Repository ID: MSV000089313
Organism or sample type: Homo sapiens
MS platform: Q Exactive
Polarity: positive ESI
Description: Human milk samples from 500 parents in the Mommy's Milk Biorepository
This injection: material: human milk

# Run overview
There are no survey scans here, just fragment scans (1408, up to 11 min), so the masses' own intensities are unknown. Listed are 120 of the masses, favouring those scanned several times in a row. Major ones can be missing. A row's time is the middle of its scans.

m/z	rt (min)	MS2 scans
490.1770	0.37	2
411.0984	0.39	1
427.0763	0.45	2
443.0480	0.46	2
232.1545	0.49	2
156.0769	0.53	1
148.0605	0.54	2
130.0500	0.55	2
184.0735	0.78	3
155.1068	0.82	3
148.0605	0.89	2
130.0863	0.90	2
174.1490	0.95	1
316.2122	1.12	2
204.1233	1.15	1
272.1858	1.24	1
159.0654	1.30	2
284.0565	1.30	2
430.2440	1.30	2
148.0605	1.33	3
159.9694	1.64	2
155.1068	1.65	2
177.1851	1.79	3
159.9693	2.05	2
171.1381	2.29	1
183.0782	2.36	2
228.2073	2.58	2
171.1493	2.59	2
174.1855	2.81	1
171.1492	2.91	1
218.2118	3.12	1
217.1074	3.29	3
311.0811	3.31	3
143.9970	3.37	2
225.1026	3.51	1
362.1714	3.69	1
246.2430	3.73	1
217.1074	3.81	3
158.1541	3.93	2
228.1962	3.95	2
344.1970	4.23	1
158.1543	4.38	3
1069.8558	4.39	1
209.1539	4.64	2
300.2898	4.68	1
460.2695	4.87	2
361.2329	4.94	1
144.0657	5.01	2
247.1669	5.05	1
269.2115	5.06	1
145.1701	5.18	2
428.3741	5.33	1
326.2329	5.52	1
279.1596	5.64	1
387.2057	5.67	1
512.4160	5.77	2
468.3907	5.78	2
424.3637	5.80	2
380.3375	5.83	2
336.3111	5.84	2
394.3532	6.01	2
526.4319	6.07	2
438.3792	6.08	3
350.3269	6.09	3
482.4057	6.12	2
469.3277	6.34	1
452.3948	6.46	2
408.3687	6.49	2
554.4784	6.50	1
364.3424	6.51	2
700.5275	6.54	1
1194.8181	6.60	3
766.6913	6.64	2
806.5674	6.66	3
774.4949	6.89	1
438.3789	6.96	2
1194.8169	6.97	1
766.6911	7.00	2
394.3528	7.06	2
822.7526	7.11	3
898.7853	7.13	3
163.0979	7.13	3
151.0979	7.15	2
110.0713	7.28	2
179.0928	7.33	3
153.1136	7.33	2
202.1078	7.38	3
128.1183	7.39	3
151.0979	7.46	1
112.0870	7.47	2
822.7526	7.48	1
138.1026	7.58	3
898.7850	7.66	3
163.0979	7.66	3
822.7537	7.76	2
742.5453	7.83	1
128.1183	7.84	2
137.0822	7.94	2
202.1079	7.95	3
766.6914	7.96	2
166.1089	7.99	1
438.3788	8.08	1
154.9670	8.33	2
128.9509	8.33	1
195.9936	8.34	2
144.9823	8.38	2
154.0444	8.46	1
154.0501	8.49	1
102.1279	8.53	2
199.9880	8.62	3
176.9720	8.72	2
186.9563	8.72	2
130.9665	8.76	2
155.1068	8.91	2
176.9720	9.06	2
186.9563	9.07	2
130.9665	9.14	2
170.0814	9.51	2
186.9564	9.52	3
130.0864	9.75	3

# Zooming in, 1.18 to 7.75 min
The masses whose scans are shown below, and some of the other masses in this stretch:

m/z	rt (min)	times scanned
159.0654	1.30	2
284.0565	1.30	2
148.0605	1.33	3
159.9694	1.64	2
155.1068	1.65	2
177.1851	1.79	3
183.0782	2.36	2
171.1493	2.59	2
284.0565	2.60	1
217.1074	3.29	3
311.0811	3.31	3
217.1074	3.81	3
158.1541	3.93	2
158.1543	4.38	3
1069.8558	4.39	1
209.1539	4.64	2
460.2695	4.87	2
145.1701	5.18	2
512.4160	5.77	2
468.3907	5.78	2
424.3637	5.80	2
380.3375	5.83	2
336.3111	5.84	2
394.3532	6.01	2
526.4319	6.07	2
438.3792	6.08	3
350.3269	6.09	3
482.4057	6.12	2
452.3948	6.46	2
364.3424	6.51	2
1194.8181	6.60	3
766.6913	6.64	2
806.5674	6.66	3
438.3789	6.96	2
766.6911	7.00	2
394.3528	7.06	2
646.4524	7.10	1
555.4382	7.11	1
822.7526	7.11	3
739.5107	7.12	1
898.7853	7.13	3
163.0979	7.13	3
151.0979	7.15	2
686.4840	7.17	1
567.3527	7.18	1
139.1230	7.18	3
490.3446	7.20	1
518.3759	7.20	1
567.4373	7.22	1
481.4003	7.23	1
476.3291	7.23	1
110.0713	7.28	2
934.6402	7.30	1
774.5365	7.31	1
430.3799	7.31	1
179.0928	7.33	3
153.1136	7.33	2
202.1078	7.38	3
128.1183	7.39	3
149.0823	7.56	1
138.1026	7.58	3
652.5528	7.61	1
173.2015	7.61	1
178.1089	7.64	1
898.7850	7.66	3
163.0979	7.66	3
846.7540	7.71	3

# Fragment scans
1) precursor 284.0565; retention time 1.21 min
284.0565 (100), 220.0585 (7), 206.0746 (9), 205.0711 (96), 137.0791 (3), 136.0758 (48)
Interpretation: [M+H]+ of C10H12F3NO3S; best candidate, uncertain: Cc1c(OCC(F)(F)F)ccnc1CS(C)(=O)=O. Class: Pyridines and derivatives.
Peak formulas, by exact mass: 136.0758 = C8H10NO+; 205.0711 = C9H10F3NO+•; 220.0585 = C9H9F3NO2+ loss of CH4OS; 284.0565 = C10H13F3NO3S+ precursor
Candidates for C10H12F3NO3S [M+H]+, with the chance of each: Cc1c(OCC(F)(F)F)ccnc1CS(C)(=O)=O (56%); Cc1c(OCC(F)(F)F)ccnc1CS(=O)CO (8%); something else (36%)

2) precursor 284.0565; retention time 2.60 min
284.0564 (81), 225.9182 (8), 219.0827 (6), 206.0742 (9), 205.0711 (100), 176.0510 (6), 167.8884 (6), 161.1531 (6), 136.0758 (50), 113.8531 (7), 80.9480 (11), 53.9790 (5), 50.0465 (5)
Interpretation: Formula candidates: C10H13F3NO3S+, score 0.57. If right, neutral C10H12F3NO3S, [M+H]+. If C10H13F3NO3S+: assigned product ions: 219.0827 C10H13F2O3+, 136.0758 C8H10NO+. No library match.

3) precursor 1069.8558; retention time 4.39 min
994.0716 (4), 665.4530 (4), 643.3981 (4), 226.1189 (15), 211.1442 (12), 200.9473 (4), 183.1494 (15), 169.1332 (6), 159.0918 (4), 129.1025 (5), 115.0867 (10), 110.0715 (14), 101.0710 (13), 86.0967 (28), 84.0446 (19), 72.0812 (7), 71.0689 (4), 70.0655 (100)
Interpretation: Small ions: 129.1025 C6H13N2O+, 115.0867 C5H11N2O+, 110.0715 C5H8N3+, 101.0710 C4H9N2O+, 86.0967 C5H12N+, 84.0446 C4H6NO+, 72.0812 C4H10N+, 70.0655 C4H8N+. Possible markers: 86.0967 (leucine or isoleucine immonium), 84.0446 (glutamate or glutamine fragment), 70.0655 (proline immonium). No formula scored well. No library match.

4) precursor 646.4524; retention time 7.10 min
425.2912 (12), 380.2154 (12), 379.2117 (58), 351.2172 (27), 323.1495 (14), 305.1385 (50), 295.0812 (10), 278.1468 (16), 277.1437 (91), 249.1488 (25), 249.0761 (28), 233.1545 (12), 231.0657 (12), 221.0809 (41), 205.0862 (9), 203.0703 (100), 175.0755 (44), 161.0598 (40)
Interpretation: Ion formula probably C34H64NO10+.
Peak formulas, by exact mass: 161.0598 = C10H9O2+; 175.0755 = C11H11O2+; 203.0703 = C12H11O3+; 205.0862 = C12H13O3+; 221.0809 = C12H13O4+; 231.0657 = C13H11O4+; 233.1545 = C15H21O2+; 249.0761 = C13H13O5+; 249.1488 = C15H21O3+; 277.1437 = C16H21O4+; 295.0812 = C14H15O7+; 305.1385 = C17H21O5+; 323.1495 = C17H23O6+; 351.2172 = C20H31O5+; 425.2912 = C24H41O6+

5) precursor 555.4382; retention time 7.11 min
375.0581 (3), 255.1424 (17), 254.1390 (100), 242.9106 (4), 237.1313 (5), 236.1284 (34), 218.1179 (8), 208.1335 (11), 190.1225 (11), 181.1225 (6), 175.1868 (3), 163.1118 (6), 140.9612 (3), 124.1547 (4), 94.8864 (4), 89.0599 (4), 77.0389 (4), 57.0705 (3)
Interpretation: Ion formula probably C31H59N2O6+.
Peak formulas, by exact mass: 163.1118 = C11H15O+; 181.1225 = C11H17O2+; 190.1225 = C12H16NO+; 208.1335 = C12H18NO2+; 218.1179 = C13H16NO2+; 236.1284 = C13H18NO3+; 254.1390 = C13H20NO4+

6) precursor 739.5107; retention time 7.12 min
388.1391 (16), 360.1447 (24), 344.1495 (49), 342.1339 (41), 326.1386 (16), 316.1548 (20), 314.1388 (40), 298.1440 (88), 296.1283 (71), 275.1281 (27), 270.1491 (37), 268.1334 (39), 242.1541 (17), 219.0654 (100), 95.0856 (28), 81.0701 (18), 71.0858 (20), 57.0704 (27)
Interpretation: Small ions: 95.0856 C7H11+, 81.0701 C6H9+, 71.0858 C5H11+, 57.0704 C4H9+. No formula scored well. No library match.

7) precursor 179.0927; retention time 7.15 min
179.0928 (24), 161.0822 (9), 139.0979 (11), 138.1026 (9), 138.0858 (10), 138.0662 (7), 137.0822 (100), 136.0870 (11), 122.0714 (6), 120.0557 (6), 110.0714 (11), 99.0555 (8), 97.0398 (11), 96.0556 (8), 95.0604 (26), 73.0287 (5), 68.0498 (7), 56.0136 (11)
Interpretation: Ion C8H11N4O+, likely [M+H]+ of C8H10N4O; structure open.
Peak formulas, by exact mass: 56.0136 = C2H2NO+; 68.0498 = C4H6N+; 95.0604 = C5H7N2+ loss of C3H4N2O; 96.0556 = C4H6N3+ loss of C4H5NO; 97.0398 = C4H5N2O+ loss of C4H6N2; 99.0555 = C4H7N2O+ loss of C4H4N2; 110.0714 = C5H8N3+ loss of C3H3NO; 120.0557 = C6H6N3+ loss of C2H5NO; 122.0714 = C6H8N3+ loss of C2H3NO; 136.0870 = C7H10N3+ loss of HNCO; 137.0822 = C6H9N4+ loss of C2H2O; 138.0662 = C6H8N3O+ loss of C2H3N; 161.0822 = C8H9N4+ loss of H2O; 179.0928 = C8H11N4O+ precursor

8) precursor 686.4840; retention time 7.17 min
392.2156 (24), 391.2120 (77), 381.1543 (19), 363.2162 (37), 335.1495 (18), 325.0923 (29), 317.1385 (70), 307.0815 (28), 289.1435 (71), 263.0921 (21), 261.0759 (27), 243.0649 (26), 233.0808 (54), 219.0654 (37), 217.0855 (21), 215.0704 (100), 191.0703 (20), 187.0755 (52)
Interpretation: No formula scored well. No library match.

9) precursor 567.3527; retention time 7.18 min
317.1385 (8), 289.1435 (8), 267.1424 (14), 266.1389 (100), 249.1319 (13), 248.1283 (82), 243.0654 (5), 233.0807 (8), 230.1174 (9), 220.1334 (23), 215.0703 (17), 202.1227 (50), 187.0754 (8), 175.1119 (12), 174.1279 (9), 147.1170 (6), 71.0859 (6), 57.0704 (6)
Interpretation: Small ions: 174.1279 C12H16N+, 147.1170 C11H15+, 71.0859 C5H11+, 57.0704 C4H9+. No formula scored well. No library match.

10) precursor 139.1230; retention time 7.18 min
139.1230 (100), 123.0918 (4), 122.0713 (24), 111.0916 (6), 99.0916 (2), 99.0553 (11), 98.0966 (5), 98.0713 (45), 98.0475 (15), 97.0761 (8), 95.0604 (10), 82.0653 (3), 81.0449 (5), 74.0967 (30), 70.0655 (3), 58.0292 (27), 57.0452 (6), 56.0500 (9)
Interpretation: Ion formula probably C8H15N2+. A better scan would help confirm this.

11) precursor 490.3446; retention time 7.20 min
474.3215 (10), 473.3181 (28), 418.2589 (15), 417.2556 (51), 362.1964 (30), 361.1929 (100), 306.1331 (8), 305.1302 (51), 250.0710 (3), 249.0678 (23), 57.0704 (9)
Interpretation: Ion formula probably C29H49NO3P+. Class: Benzene and substituted derivatives. A better scan would help confirm this.
Peak formulas, by exact mass: 57.0704 = C4H9+; 249.0678 = C13H14O3P+; 305.1302 = C17H22O3P+; 361.1929 = C21H30O3P+; 417.2556 = C25H38O3P+ loss of C4H11N; 473.3181 = C29H46O3P+ loss of NH3
Candidates for C29H45O3P [M+NH4]+, with the chance of each: bis(2,4-ditert-butylphenyl) methyl phosphite, COP(Oc1ccc(C(C)(C)C)cc1C(C)(C)C)Oc1ccc(C(C)(C)C)cc1C(C)(C)C (29%); CC(C)(C)c1ccc(OP(C)(=O)Oc2ccc(C(C)(C)C)cc2C(C)(C)C)c(C(C)(C)C)c1 (8%); something else (63%)

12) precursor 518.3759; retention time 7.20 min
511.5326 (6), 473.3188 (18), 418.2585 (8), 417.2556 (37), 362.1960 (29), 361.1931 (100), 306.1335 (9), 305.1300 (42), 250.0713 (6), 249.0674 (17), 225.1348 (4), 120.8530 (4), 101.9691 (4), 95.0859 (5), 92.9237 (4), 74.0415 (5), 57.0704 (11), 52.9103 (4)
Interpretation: Neutral losses: C2H7N to 473.3188. Small ions: 57.0704 C4H9+. Formula candidates: C31H53NO3P+, score 0.14. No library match.

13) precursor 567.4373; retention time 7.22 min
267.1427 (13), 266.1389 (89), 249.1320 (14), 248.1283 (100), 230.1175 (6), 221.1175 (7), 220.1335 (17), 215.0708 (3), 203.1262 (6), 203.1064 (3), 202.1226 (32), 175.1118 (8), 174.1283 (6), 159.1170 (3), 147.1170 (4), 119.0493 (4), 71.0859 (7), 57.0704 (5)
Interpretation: Ion formula probably C32H59N2O6+.
Peak formulas, by exact mass: 57.0704 = C4H9+; 71.0859 = C5H11+; 147.1170 = C11H15+; 174.1283 = C12H16N+; 175.1118 = C12H15O+; 202.1226 = C13H16NO+; 220.1335 = C13H18NO2+; 221.1175 = C13H17O3+; 230.1175 = C14H16NO2+; 248.1283 = C14H18NO3+; 266.1389 = C14H20NO4+

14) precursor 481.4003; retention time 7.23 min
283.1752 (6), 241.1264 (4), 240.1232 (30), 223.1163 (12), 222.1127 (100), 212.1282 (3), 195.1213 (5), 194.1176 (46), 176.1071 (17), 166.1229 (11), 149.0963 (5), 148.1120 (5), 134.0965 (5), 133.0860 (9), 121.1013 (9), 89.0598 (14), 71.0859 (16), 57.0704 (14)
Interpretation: Ion C28H53N2O4+, likely [M+NH4]+ of C28H49NO4; structure open.
Peak formulas, by exact mass: 57.0704 = C4H9+; 71.0859 = C5H11+; 121.1013 = C9H13+; 134.0965 = C9H12N+; 148.1120 = C10H14N+; 149.0963 = C10H13O+; 166.1229 = C10H16NO+; 176.1071 = C11H14NO+; 194.1176 = C11H16NO2+; 222.1127 = C12H16NO3+; 240.1232 = C12H18NO4+

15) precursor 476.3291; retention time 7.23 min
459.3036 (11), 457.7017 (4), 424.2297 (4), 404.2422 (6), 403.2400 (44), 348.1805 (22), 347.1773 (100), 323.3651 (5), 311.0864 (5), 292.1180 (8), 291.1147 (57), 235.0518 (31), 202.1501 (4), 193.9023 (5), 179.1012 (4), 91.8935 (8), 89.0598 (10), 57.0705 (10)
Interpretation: [M+NH4]+ of C28H43O3P; best candidate, uncertain: bis(2,4-ditert-butylphenyl) hydrogen phosphite, CC(C)(C)c1ccc(OP(O)Oc2ccc(C(C)(C)C)cc2C(C)(C)C)c(C(C)(C)C)c1. Class: Benzene and substituted derivatives.
Peak formulas, by exact mass: 57.0705 = C4H9+; 235.0518 = C12H12O3P+; 291.1147 = C16H20O3P+; 347.1773 = C20H28O3P+; 403.2400 = C24H36O3P+ loss of C4H11N; 459.3036 = C28H44O3P+ loss of NH3
Candidates for C28H43O3P [M+NH4]+, with the chance of each: bis(2,4-ditert-butylphenyl) hydrogen phosphite, CC(C)(C)c1ccc(OP(O)Oc2ccc(C(C)(C)C)cc2C(C)(C)C)c(C(C)(C)C)c1 (57%); something else (43%)

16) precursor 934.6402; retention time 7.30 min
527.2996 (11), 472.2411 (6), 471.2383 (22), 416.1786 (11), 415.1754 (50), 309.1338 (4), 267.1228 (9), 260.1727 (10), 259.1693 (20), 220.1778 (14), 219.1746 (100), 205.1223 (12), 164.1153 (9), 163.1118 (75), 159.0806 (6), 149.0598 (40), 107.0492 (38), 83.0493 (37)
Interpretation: [M+NH4]+ of C56H84O10; best candidate, uncertain: CC(C)(C)c1cc(CCC(=O)OCC(CO)(COC(=O)CCc2cc(C(C)(C)C)c(O)c(C(C)(C)C)c2)COC(=O)CCc2cc(C(C)(C)C)c(O)c(C(C)(C)C)c2)cc(C(C)(C)C)c1O. Class: Benzene and substituted derivatives.
Peak formulas, by exact mass: 83.0493 = C5H7O+; 107.0492 = C7H7O+; 149.0598 = C9H9O2+; 159.0806 = C11H11O+; 163.1118 = C11H15O+; 205.1223 = C13H17O2+; 219.1746 = C15H23O+; 259.1693 = C17H23O2+; 267.1228 = C14H19O5+; 309.1338 = C16H21O6+; 415.1754 = C23H27O7+; 471.2383 = C27H35O7+; 527.2996 = C31H43O7+
Candidates for C56H84O10 [M+NH4]+, with the chance of each: CC(C)(C)c1cc(CCC(=O)OCC(CO)(COC(=O)CCc2cc(C(C)(C)C)c(O)c(C(C)(C)C)c2)COC(=O)CCc2cc(C(C)(C)C)c(O)c(C(C)(C)C)c2)cc(C(C)(C)C)c1O (68%); something else (32%)

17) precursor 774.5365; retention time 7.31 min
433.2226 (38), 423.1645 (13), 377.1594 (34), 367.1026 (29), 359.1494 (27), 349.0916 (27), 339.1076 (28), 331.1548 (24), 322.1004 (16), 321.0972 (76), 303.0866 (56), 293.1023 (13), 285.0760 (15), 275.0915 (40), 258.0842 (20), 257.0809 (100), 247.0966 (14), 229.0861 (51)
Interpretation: No formula scored well. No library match.

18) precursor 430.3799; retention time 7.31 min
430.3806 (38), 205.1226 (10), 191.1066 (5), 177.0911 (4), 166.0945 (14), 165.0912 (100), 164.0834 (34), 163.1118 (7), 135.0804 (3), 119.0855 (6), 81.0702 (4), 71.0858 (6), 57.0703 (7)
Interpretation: Small ions: 165.0912 C10H13O2+, 163.1118 C11H15O+, 119.0855 C9H11+, 71.0858 C5H11+, 57.0703 C4H9+. No formula scored well. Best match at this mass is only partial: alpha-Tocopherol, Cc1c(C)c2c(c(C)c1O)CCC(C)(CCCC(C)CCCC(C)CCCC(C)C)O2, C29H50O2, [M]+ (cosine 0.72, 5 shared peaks).

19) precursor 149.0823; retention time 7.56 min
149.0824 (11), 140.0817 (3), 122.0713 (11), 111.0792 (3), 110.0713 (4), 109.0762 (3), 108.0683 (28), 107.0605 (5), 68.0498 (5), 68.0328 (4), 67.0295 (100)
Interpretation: Ion formula C7H9N4+; adduct and structure open.
Peak formulas, by exact mass: 67.0295 = C3H3N2+ loss of C4H6N2; 68.0498 = C4H6N+ loss of C3H3N3; 107.0605 = C6H7N2+ loss of CH2N2; 108.0683 = C6H8N2+•; 122.0713 = C6H8N3+ loss of HCN; 149.0824 = C7H9N4+ precursor

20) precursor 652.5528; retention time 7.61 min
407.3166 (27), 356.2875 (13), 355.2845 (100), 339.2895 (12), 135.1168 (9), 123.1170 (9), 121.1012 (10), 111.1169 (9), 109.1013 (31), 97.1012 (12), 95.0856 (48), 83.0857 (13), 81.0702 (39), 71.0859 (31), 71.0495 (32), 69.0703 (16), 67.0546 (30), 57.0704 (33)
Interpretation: Ion C39H74NO6+, likely [M+NH4]+ of C39H70O6; structure open. Class: Glycerolipids.
Peak formulas, by exact mass: 57.0704 = C4H9+; 67.0546 = C5H7+; 69.0703 = C5H9+; 71.0495 = C4H7O+; 71.0859 = C5H11+; 81.0702 = C6H9+; 83.0857 = C6H11+; 95.0856 = C7H11+; 97.1012 = C7H13+; 109.1013 = C8H13+; 111.1169 = C8H15+; 121.1012 = C9H13+; 123.1170 = C9H15+; 135.1168 = C10H15+; 339.2895 = C21H39O3+; 355.2845 = C21H39O4+; 407.3166 = C25H43O4+

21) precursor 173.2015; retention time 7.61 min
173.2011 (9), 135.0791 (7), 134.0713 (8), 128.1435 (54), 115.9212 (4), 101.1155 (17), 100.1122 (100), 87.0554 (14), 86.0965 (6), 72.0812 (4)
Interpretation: Ion C10H25N2+, likely [M+H]+ of C10H24N2; structure open. Class: Organonitrogen compounds.
Peak formulas, by exact mass: 72.0812 = C4H10N+; 86.0965 = C5H12N+ loss of C5H13N; 100.1122 = C6H14N+ loss of C4H11N; 128.1435 = C8H18N+ loss of C2H7N; 173.2011 = C10H25N2+ precursor

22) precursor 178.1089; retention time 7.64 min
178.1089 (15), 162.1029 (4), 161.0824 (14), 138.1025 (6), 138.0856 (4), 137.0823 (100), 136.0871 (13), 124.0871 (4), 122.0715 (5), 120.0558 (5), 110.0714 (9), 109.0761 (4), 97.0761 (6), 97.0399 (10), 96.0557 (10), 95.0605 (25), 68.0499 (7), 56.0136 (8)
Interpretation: Ion formula C8H12N5+; adduct and structure open.
Peak formulas, by exact mass: 68.0499 = C4H6N+; 95.0605 = C5H7N2+ loss of C3H5N3; 96.0557 = C4H6N3+ loss of C4H6N2; 97.0761 = C5H9N2+ loss of C3H3N3; 110.0714 = C5H8N3+ loss of C3H4N2; 120.0558 = C6H6N3+ loss of C2H6N2; 122.0715 = C6H8N3+ loss of C2H4N2; 136.0871 = C7H10N3+ loss of CH2N2; 137.0823 = C6H9N4+ loss of C2H3N; 138.1025 = C7H12N3+ loss of CN2; 161.0824 = C8H9N4+ loss of NH3; 178.1089 = C8H12N5+ precursor

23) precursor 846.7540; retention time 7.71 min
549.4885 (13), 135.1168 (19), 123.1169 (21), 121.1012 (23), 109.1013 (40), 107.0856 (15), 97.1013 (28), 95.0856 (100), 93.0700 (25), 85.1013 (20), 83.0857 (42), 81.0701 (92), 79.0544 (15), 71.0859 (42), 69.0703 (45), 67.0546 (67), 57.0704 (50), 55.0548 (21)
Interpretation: Ion C53H100NO6+, likely [M+NH4]+ of C53H96O6; structure open. Class: Glycerolipids.
Peak formulas, by exact mass: 55.0548 = C4H7+; 57.0704 = C4H9+; 67.0546 = C5H7+; 69.0703 = C5H9+; 71.0859 = C5H11+; 79.0544 = C6H7+; 81.0701 = C6H9+; 83.0857 = C6H11+; 85.1013 = C6H13+; 93.0700 = C7H9+; 95.0856 = C7H11+; 97.1013 = C7H13+; 107.0856 = C8H11+; 109.1013 = C8H13+; 121.1012 = C9H13+; 123.1169 = C9H15+; 135.1168 = C10H15+; 549.4885 = C35H65O4+

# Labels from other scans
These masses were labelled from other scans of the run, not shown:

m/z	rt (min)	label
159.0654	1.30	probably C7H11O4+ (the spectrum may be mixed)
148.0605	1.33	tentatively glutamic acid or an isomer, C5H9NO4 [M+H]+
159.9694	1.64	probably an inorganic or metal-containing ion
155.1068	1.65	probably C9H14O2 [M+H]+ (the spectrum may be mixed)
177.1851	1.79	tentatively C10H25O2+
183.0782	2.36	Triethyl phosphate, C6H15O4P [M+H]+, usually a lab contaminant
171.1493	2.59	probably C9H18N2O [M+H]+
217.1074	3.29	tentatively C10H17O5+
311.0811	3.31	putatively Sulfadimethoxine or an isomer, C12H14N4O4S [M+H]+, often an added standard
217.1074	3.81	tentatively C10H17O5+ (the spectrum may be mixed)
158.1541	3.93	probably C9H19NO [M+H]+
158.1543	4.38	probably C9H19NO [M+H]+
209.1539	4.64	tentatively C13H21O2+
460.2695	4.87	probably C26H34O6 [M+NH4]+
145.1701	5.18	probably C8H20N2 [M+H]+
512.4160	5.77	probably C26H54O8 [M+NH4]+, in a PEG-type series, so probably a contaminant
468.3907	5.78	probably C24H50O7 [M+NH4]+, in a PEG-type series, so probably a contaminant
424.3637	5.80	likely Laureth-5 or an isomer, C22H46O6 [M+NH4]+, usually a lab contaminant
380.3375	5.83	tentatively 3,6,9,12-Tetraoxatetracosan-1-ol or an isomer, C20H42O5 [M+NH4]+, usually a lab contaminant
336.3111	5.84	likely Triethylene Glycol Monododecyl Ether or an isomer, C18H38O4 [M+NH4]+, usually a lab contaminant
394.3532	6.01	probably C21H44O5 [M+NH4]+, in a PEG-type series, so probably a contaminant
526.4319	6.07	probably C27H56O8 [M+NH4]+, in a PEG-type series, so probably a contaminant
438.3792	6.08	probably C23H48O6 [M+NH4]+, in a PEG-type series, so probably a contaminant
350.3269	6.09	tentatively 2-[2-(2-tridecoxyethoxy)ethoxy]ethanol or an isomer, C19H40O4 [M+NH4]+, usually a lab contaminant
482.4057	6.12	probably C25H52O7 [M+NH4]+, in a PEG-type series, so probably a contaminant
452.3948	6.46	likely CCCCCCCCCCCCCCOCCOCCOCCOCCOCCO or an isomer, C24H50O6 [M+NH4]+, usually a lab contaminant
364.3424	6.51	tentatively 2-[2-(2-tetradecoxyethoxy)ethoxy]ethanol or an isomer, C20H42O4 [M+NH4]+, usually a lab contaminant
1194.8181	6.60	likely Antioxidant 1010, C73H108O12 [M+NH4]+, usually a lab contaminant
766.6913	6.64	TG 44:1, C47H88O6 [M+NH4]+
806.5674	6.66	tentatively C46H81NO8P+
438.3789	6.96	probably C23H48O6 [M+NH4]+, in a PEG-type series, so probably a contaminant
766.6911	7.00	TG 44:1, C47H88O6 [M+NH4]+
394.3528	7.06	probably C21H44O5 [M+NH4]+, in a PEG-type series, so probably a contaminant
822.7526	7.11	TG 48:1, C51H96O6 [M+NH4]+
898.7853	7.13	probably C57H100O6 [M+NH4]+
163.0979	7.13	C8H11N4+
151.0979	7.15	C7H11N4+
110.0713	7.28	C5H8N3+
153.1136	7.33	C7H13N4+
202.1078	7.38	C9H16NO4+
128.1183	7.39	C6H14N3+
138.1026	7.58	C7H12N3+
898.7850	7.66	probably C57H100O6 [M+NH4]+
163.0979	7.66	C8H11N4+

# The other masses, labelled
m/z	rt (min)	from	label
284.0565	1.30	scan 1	tentatively Cc1c(OCC(F)(F)F)ccnc1CS(C)(=O)=O, C10H12F3NO3S [M+H]+
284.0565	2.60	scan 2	no label
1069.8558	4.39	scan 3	no label
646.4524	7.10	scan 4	tentatively C34H64NO10+
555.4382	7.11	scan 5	tentatively C31H59N2O6+
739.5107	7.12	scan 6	no label
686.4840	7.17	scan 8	no label
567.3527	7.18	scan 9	no label
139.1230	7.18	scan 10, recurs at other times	tentatively C8H15N2+ (perhaps background, or a peak's tail)
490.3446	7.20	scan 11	tentatively C29H49NO3P+
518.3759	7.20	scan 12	no label
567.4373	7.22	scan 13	tentatively C32H59N2O6+
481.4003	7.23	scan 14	probably C28H49NO4 [M+NH4]+
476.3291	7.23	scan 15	tentatively bis(2,4-ditert-butylphenyl) hydrogen phosphite, C28H43O3P [M+NH4]+, usually a lab contaminant
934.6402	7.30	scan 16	tentatively CC(C)(C)c1cc(CCC(=O)OCC(CO)(COC(=O)CCc2cc(C(C)(C)C)c(O)c(C(C)(C)C)c2)COC(=O)CCc2cc(C(C)(C)C)c(O)c(C(C)(C)C)c2)cc(C(C)(C)C)c1O, C56H84O10 [M+NH4]+, usually a lab contaminant
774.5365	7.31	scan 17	no label
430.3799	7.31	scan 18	no label
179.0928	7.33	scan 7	probably C8H10N4O [M+H]+
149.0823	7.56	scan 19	C7H9N4+
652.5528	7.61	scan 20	probably C39H70O6 [M+NH4]+
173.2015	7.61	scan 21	probably C10H24N2 [M+H]+
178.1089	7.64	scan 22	C8H12N5+
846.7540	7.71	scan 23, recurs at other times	probably C53H96O6 [M+NH4]+ (perhaps background, or a peak's tail)